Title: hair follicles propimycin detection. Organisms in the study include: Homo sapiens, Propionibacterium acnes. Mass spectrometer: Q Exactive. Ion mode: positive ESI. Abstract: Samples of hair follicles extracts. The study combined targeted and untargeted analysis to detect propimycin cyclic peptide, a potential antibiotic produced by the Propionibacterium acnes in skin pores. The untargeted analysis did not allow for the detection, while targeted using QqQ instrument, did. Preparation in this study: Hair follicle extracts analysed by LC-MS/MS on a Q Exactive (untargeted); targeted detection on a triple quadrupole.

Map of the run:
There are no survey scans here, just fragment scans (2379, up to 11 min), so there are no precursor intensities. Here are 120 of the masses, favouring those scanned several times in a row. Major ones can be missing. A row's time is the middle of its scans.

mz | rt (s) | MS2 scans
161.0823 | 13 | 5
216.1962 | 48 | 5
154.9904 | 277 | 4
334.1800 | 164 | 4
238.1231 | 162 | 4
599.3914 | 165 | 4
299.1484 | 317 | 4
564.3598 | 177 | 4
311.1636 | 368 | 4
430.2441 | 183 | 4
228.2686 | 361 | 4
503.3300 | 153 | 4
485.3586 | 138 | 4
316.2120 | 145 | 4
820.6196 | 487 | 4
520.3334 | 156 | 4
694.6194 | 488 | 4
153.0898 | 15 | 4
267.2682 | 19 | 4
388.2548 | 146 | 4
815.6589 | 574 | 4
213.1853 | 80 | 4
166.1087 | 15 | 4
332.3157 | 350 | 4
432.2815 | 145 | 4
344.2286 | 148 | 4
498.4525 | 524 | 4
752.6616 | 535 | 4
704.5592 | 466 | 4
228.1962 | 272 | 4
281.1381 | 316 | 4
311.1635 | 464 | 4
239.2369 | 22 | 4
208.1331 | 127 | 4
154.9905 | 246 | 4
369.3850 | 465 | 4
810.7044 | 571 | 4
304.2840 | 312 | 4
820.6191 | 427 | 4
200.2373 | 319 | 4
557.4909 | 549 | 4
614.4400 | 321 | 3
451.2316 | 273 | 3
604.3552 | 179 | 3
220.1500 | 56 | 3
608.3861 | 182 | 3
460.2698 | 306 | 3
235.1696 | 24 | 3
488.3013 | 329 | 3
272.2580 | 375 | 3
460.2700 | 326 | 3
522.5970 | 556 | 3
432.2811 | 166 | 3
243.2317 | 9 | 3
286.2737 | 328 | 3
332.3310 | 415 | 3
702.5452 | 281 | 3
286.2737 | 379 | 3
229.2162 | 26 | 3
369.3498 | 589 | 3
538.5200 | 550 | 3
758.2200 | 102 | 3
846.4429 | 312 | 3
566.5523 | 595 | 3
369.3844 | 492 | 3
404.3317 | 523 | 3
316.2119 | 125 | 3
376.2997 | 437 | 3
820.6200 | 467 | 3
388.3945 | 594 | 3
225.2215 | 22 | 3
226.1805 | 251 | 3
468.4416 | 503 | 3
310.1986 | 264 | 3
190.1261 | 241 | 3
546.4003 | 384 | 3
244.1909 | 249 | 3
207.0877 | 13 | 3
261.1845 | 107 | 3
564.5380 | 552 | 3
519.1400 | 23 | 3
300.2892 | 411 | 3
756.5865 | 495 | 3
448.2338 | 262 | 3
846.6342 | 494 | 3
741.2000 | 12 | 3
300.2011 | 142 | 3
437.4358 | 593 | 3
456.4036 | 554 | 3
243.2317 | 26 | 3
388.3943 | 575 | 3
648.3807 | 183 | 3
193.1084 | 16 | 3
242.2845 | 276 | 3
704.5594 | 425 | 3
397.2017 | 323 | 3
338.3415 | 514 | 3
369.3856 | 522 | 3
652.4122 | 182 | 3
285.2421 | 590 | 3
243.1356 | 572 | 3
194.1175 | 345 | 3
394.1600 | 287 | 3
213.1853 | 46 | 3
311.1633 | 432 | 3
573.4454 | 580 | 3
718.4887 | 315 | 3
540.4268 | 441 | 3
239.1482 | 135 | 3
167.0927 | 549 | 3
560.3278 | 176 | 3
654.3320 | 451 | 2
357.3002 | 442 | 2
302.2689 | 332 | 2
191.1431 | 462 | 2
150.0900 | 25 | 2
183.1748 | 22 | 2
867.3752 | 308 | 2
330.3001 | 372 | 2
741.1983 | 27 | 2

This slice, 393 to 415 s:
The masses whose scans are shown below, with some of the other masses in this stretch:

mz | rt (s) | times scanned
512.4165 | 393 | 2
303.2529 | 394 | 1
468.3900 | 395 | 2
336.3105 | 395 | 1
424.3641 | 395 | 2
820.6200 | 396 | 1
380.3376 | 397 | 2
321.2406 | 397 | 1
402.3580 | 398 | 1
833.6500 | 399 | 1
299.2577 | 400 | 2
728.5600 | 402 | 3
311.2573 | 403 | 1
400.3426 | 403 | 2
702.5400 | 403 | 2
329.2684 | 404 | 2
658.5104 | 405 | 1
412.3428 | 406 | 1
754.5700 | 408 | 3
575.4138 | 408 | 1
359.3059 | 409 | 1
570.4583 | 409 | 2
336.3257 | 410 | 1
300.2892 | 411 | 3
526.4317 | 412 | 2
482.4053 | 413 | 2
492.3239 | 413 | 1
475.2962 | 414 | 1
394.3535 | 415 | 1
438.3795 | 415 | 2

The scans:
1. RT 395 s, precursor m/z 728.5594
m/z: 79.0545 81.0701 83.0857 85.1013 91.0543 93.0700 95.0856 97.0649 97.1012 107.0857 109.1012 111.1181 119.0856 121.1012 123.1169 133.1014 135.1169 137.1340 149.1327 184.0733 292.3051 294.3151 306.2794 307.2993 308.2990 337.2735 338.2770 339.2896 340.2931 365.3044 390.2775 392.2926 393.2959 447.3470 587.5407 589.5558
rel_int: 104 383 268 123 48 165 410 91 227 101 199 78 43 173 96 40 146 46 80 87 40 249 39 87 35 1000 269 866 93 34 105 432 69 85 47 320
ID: C41H79NO7P+; most likely C41H78NO7P as [M+H]+. No structure assigned.
Peak formulas, by exact mass:
79.0545 C6H7+
81.0701 C6H9+
83.0857 C6H11+
85.1013 C6H13+
91.0543 C7H7+
93.0700 C7H9+
95.0856 C7H11+
97.0649 C6H9O+
97.1012 C7H13+
107.0857 C8H11+
109.1012 C8H13+
119.0856 C9H11+
121.1012 C9H13+
123.1169 C9H15+
133.1014 C10H13+
135.1169 C10H15+
149.1327 C11H17+
184.0733 C5H15NO4P+
294.3151 C20H40N+
307.2993 C21H39O+
337.2735 C21H37O3+
339.2896 C21H39O3+
447.3470 C28H47O4+
587.5407 C39H71O3+ (loss of C2H8NO4P)
589.5558 C39H73O3+ (loss of C2H6NO4P)

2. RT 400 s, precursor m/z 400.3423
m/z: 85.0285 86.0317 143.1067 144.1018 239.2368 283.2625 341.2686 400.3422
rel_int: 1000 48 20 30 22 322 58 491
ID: Lipid: CAR 16:0 (C23H45NO4, [M+H]+).
Peak formulas, by exact mass:
85.0285 C4H5O2+
283.2625 C18H35O2+ (loss of C5H11NO2)
341.2686 C20H37O4+ (loss of C3H9N)
400.3422 C23H46NO4+ (precursor)

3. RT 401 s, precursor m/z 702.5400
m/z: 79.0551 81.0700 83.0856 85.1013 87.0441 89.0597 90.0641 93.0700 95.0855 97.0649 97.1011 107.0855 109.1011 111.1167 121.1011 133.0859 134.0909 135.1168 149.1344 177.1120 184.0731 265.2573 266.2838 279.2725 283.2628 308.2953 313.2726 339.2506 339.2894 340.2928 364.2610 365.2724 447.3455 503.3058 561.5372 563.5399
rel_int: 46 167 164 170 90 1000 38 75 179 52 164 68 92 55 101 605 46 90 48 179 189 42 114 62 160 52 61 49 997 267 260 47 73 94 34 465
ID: Ion formula probably C39H77NO7P+. A better scan would help confirm this.
Peak formulas, by exact mass:
79.0551 C6H7+
81.0700 C6H9+
83.0856 C6H11+
85.1013 C6H13+
87.0441 C4H7O2+
93.0700 C7H9+
95.0855 C7H11+
97.0649 C6H9O+
97.1011 C7H13+
107.0855 C8H11+
109.1011 C8H13+
111.1167 C8H15+
121.1011 C9H13+
135.1168 C10H15+
184.0731 C5H15NO4P+
266.2838 C18H36N+
283.2628 C18H35O2+
308.2953 C20H38NO+
313.2726 C19H37O3+
339.2506 C20H35O4+
339.2894 C21H39O3+
563.5399 C37H71O3+ (loss of C2H6NO4P)

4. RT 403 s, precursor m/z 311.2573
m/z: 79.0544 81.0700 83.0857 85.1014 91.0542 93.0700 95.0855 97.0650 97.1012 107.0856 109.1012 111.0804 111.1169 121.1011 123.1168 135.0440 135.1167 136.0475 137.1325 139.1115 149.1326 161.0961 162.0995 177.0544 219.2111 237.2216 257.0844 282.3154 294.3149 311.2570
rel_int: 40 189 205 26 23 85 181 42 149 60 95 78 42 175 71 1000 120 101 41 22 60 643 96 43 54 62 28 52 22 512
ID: The ion is C19H35O3+. A better scan would help confirm this.
Peak formulas, by exact mass:
79.0544 C6H7+
81.0700 C6H9+
83.0857 C6H11+
93.0700 C7H9+
95.0855 C7H11+
97.0650 C6H9O+
97.1012 C7H13+
107.0856 C8H11+
109.1012 C8H13+
111.0804 C7H11O+
111.1169 C8H15+
121.1011 C9H13+ (loss of C10H22O3)
123.1168 C9H15+ (loss of C10H20O3)
135.1167 C10H15+ (loss of C9H20O3)
137.1325 C10H17+ (loss of C9H18O3)
149.1326 C11H17+ (loss of C8H18O3)
161.0961 C11H13O+
219.2111 C16H27+ (loss of C3H8O3)
237.2216 C16H29O+ (loss of C3H6O2)
311.2570 C19H35O3+ (precursor)

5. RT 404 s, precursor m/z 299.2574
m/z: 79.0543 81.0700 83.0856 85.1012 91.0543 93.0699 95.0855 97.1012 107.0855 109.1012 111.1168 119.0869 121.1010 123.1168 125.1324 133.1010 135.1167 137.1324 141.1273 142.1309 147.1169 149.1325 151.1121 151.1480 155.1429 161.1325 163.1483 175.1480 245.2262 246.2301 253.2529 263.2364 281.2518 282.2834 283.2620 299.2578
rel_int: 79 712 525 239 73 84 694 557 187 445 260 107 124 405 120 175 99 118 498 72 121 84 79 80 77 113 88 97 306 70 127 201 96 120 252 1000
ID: The ion is C18H35O3+.
Peak formulas, by exact mass:
79.0543 C6H7+
81.0700 C6H9+
83.0856 C6H11+
85.1012 C6H13+
91.0543 C7H7+
93.0699 C7H9+
95.0855 C7H11+
97.1012 C7H13+
107.0855 C8H11+
109.1012 C8H13+ (loss of C10H22O3)
111.1168 C8H15+ (loss of C10H20O3)
121.1010 C9H13+
123.1168 C9H15+ (loss of C9H20O3)
125.1324 C9H17+ (loss of C9H18O3)
133.1010 C10H13+
135.1167 C10H15+
137.1324 C10H17+ (loss of C8H18O3)
141.1273 C9H17O+ (loss of C9H18O2)
147.1169 C11H15+
149.1325 C11H17+
151.1121 C10H15O+
151.1480 C11H19+ (loss of C7H16O3)
155.1429 C10H19O+ (loss of C8H16O2)
161.1325 C12H17+
163.1483 C12H19+
245.2262 C18H29+ (loss of 3 H2O)
253.2529 C17H33O+ (loss of CH2O2)
263.2364 C18H31O+ (loss of 2 H2O)
299.2578 C18H35O3+ (precursor)

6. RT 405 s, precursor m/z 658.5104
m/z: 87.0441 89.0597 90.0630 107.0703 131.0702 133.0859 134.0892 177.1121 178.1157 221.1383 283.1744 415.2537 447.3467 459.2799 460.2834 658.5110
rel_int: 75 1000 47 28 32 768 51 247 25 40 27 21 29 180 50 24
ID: C33H72NO11+; most likely C33H68O11 as [M+NH4]+. No structure assigned.
Candidates for C33H68O11 [M+NH4]+, with the chance of each:
C13-Alcohol-10-ethoxylate, CCCCCCCCCCCCCOCCOCCOCCOCCOCCOCCOCCOCCOCCOCCO: 0.23
CCCCCCCCCCCC(C)OCCOCCOCCOCCOCCOCCOCCOCCOCCOCCO: 0.20
CC(C)CCCCCCCCCCOCCOCCOCCOCCOCCOCCOCCOCCOCCOCCO: 0.05
other: 0.52
Peak formulas, by exact mass:
87.0441 C4H7O2+
89.0597 C4H9O2+
133.0859 C6H13O3+
177.1121 C8H17O4+
459.2799 C20H43O11+ (loss of C13H29N)
658.5110 C33H72NO11+ (precursor)

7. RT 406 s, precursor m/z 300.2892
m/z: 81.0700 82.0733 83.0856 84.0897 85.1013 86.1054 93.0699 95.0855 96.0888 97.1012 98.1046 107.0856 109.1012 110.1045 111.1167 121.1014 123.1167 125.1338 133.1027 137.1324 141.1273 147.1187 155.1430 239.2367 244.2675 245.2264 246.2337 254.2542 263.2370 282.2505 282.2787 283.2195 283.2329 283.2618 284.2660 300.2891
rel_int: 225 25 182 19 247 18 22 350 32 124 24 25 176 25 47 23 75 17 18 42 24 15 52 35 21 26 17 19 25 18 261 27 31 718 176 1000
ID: [M+H]+ of C18H37NO2; probably Palmitoylethanolamide, CCCCCCCCCCCCCCCC(=O)NCCO or a near isomer.
Peak formulas, by exact mass:
81.0700 C6H9+
83.0856 C6H11+
85.1013 C6H13+
95.0855 C7H11+
97.1012 C7H13+
109.1012 C8H13+
111.1167 C8H15+ (loss of C10H23NO2)
123.1167 C9H15+
137.1324 C10H17+
155.1430 C10H19O+ (loss of C8H19NO)
239.2367 C16H31O+ (loss of C2H7NO)
282.2787 C18H36NO+ (loss of H2O)
283.2618 C18H35O2+ (loss of NH3)
300.2891 C18H38NO2+ (precursor)

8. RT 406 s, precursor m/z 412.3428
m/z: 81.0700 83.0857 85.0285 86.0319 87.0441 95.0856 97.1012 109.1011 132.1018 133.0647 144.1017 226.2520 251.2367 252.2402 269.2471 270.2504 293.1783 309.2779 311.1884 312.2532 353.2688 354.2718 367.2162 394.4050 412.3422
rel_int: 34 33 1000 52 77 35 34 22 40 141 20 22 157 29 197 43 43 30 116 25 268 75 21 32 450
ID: acylcarnitine; CAR 17:1; C24H45NO4; [M+H]+.
Peak formulas, by exact mass:
85.0285 C4H5O2+
87.0441 C4H7O2+
132.1018 C6H14NO2+
133.0647 C9H9O+
251.2367 C17H31O+ (loss of C7H15NO3)
269.2471 C17H33O2+ (loss of C7H13NO2)
353.2688 C21H37O4+ (loss of C3H9N)
412.3422 C24H46NO4+ (precursor)

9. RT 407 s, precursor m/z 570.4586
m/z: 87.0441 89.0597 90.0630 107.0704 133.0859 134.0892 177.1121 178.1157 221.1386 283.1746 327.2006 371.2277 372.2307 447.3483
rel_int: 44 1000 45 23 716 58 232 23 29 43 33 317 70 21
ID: C29H64NO9+; most likely C29H60O9 as [M+NH4]+. No structure assigned.
Candidates for C29H60O9 [M+NH4]+, with the chance of each:
CCCCCCCCCCCC(C)OCCOCCOCCOCCOCCOCCOCCOCCO: 0.26
CCCCCCCCCCCCCOCCOCCOCCOCCOCCOCCOCCOCCO: 0.14
CCCCCCCCCCC(CC)OCCOCCOCCOCCOCCOCCOCCOCCO (in silico): 0.04
CCCCCCC(CCCCCC)OCCOCCOCCOCCOCCOCCOCCOCCO (in silico): 0.03
other: 0.53
Peak formulas, by exact mass:
87.0441 C4H7O2+
89.0597 C4H9O2+
133.0859 C6H13O3+
177.1121 C8H17O4+
283.1746 C12H27O7+
371.2277 C16H35O9+ (loss of C13H29N)

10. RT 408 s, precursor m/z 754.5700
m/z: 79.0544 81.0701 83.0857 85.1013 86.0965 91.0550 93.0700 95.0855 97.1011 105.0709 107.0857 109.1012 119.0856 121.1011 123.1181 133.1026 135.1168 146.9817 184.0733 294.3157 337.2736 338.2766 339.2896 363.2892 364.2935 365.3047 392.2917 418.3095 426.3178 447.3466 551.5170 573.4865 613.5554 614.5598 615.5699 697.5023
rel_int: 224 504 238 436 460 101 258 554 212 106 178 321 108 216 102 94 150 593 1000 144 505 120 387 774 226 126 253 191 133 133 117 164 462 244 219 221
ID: Ion formula probably C43H81NO7P+.
Peak formulas, by exact mass:
79.0544 C6H7+
81.0701 C6H9+
83.0857 C6H11+
85.1013 C6H13+
86.0965 C5H12N+
91.0550 C7H7+
93.0700 C7H9+
95.0855 C7H11+
97.1011 C7H13+
105.0709 C8H9+
107.0857 C8H11+
109.1012 C8H13+
119.0856 C9H11+
121.1011 C9H13+
135.1168 C10H15+
184.0733 C5H15NO4P+
294.3157 C20H40N+
337.2736 C21H37O3+
339.2896 C21H39O3+
363.2892 C23H39O3+
365.3047 C23H41O3+
392.2917 C20H43NO4P+
418.3095 C22H45NO4P+
447.3466 C28H47O4+
551.5170 C39H67O+
573.4865 C37H65O4+ (loss of C6H16NO3P)
613.5554 C41H73O3+ (loss of C2H8NO4P)
614.5598 C37H77NO3P+ (loss of C6H4O4)
615.5699 C41H75O3+ (loss of C2H6NO4P)
697.5023 C39H72NO7P+•

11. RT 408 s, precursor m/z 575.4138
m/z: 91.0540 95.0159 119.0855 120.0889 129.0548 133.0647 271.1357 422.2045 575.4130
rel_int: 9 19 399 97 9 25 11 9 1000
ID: Elutes with scan 9, and together they fit one molecule, C29H60O9, as [M+NH4]+ there and [M+Na]+ here. That would make the ion C29H60NaO9+.
Peak formulas, by exact mass:
119.0855 C9H11+
133.0647 C9H9O+
575.4130 C29H60NaO9+ (precursor)

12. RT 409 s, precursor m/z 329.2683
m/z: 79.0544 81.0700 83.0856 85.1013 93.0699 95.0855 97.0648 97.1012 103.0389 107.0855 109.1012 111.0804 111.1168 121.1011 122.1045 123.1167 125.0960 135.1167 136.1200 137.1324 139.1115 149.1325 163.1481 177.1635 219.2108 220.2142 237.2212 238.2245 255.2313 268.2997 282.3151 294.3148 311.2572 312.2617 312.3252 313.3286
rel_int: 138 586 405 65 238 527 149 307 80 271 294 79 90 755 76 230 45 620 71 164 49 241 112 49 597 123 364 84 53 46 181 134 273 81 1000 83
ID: The ion is C19H37O4+. Likely class: Glycerolipids.
Peak formulas, by exact mass:
79.0544 C6H7+
81.0700 C6H9+
83.0856 C6H11+
85.1013 C6H13+
93.0699 C7H9+
95.0855 C7H11+
97.0648 C6H9O+
97.1012 C7H13+
103.0389 C4H7O3+
107.0855 C8H11+
109.1012 C8H13+
111.0804 C7H11O+
111.1168 C8H15+
121.1011 C9H13+
123.1167 C9H15+
125.0960 C8H13O+
135.1167 C10H15+
137.1324 C10H17+ (loss of C9H20O4)
139.1115 C9H15O+ (loss of C10H22O3)
149.1325 C11H17+
163.1481 C12H19+
177.1635 C13H21+
219.2108 C16H27+
237.2212 C16H29O+ (loss of C3H8O3)
255.2313 C16H31O2+ (loss of C3H6O2)
311.2572 C19H35O3+ (loss of H2O)

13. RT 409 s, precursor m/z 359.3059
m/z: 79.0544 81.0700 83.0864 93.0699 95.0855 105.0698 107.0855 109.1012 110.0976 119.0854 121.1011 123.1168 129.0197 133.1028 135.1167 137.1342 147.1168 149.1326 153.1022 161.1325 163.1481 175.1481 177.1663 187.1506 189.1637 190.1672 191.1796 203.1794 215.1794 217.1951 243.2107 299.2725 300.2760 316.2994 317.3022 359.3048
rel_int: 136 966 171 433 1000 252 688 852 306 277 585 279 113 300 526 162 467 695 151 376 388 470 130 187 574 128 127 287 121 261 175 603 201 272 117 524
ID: Ranked ion formulas (unconfirmed): C23H39N2O+ 0.55. Top candidate: [M+H]+ of C23H38N2O. Assuming C23H39N2O+: peaks explained: 316.2994 C22H38N+, 299.2725 C22H35+, 243.2107 C18H27+, 217.1951 C16H25+, 215.1794 C16H23+, 203.1794 C15H23+, 191.1796 C14H23+, 189.1637 C14H21+, 175.1481 C13H19+, 163.1481 C12H19+, 161.1325 C12H17+, 153.1022 C8H13N2O+, 149.1326 C11H17+, 147.1168 C11H15+, 135.1167 C10H15+, 123.1168 C9H15+, 121.1011 C9H13+, 119.0854 C9H11+, 110.0976 C7H12N+, 109.1012 C8H13+, 107.0855 C8H11+, 105.0698 C8H9+, 95.0855 C7H11+, 93.0699 C7H9+, 83.0864 C6H11+, 81.0700 C6H9+, 79.0544 C6H7+. Mass differences fit HNCO to 316.2994.

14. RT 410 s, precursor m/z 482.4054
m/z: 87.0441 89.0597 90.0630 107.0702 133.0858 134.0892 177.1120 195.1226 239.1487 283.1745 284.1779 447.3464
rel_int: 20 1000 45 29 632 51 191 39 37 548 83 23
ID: C25H56NO7+; most likely C25H52O7 as [M+NH4]+. No structure assigned. Likely class: Organooxygen compounds.
Candidates for C25H52O7 [M+NH4]+, with the chance of each:
CCCCCCCCCCCCCOCCOCCOCCOCCOCCOCCO: 0.27
CCCCCCCCCCCC(C)OCCOCCOCCOCCOCCOCCO (in silico): 0.08
other: 0.65
Peak formulas, by exact mass:
283.1745 C12H27O7+ (loss of C13H29N)

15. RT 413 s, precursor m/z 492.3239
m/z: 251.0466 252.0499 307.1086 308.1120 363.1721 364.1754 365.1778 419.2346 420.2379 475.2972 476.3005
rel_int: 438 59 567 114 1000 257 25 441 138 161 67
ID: [M+NH4]+ of C28H43O4P; best candidate, uncertain: bis(2,4-ditert-butylphenyl) hydrogen phosphate, CC(C)(C)c1ccc(OP(=O)(O)Oc2ccc(C(C)(C)C)cc2C(C)(C)C)c(C(C)(C)C)c1. Likely class: Organic phosphoric acids and derivatives.
Candidates for C28H43O4P [M+NH4]+, with the chance of each:
bis(2,4-ditert-butylphenyl) hydrogen phosphate, CC(C)(C)c1ccc(OP(=O)(O)Oc2ccc(C(C)(C)C)cc2C(C)(C)C)c(C(C)(C)C)c1: 0.64
bis(2,6-ditert-butylphenyl) hydrogen phosphate, CC(C)(C)c1cccc(C(C)(C)C)c1OP(=O)(O)Oc1c(C(C)(C)C)cccc1C(C)(C)C: 0.04
bis(3,5-ditert-butylphenyl) hydrogen phosphate, CC(C)(C)c1cc(OP(=O)(O)Oc2cc(C(C)(C)C)cc(C(C)(C)C)c2)cc(C(C)(C)C)c1: 0.03
other: 0.29
Peak formulas, by exact mass:
251.0466 C12H12O4P+
307.1086 C16H20O4P+ (loss of C12H27N)
363.1721 C20H28O4P+ (loss of C8H19N)
419.2346 C24H36O4P+ (loss of C4H11N)
475.2972 C28H44O4P+ (loss of NH3)

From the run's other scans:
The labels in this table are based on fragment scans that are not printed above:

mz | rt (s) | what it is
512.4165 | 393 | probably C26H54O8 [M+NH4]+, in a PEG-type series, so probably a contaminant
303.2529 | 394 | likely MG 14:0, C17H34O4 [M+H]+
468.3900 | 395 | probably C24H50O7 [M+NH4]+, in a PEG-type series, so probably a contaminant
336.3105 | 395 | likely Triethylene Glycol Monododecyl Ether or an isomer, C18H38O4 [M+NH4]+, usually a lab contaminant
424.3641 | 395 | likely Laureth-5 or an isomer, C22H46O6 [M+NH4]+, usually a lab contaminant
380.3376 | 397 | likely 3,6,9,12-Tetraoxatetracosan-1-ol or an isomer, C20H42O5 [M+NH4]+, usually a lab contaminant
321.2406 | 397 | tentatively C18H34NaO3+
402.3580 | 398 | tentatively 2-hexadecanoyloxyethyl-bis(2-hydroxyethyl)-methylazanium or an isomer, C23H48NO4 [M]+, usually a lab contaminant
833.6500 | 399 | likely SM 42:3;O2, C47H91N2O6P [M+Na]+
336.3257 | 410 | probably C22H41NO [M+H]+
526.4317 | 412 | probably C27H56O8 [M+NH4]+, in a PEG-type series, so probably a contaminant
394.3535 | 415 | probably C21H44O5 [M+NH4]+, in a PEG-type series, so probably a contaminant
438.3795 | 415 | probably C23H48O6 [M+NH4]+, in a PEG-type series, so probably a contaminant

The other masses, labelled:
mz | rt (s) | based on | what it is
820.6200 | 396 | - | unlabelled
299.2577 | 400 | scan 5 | C18H35O3+
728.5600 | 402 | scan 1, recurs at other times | probably C41H78NO7P [M+H]+ (perhaps background, or a peak's tail)
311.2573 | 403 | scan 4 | probably C19H35O3+
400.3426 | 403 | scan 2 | CAR 16:0, C23H45NO4 [M+H]+
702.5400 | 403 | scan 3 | tentatively C39H77NO7P+
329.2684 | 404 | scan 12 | C19H37O4+
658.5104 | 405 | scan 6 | probably C33H68O11 [M+NH4]+
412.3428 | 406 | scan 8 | CAR 17:1, C24H45NO4 [M+H]+
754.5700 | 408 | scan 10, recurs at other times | tentatively C43H81NO7P+ (perhaps background, or a peak's tail)
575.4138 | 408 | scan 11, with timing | probably [M+Na]+ of the molecule that gives 570.4583 (C29H60O9), in a PEG-type series, so probably a contaminant
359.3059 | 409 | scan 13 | unlabelled
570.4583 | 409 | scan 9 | probably C29H60O9 [M+NH4]+, in a PEG-type series, so probably a contaminant
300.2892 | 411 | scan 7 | likely Palmitoylethanolamide or an isomer, C18H37NO2 [M+H]+
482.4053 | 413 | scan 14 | probably C25H52O7 [M+NH4]+, in a PEG-type series, so probably a contaminant
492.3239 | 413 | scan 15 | tentatively bis(2,4-ditert-butylphenyl) hydrogen phosphate, C28H43O4P [M+NH4]+, usually a lab contaminant
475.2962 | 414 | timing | probably [M+H]+ of the molecule that gives 492.3239 (C28H43O4P), usually a lab contaminant

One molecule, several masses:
- At 409 s, 2 masses probably come from one molecule, C29H60O9, in a PEG-type series, so probably a contaminant: 570.4583 [M+NH4]+ and 575.4138 [M+Na]+.
- At 413 s, 2 masses probably come from one molecule, tentatively bis(2,4-ditert-butylphenyl) hydrogen phosphate (C28H43O4P), usually a lab contaminant: 492.3239 [M+NH4]+ and 475.2962 [M+H]+.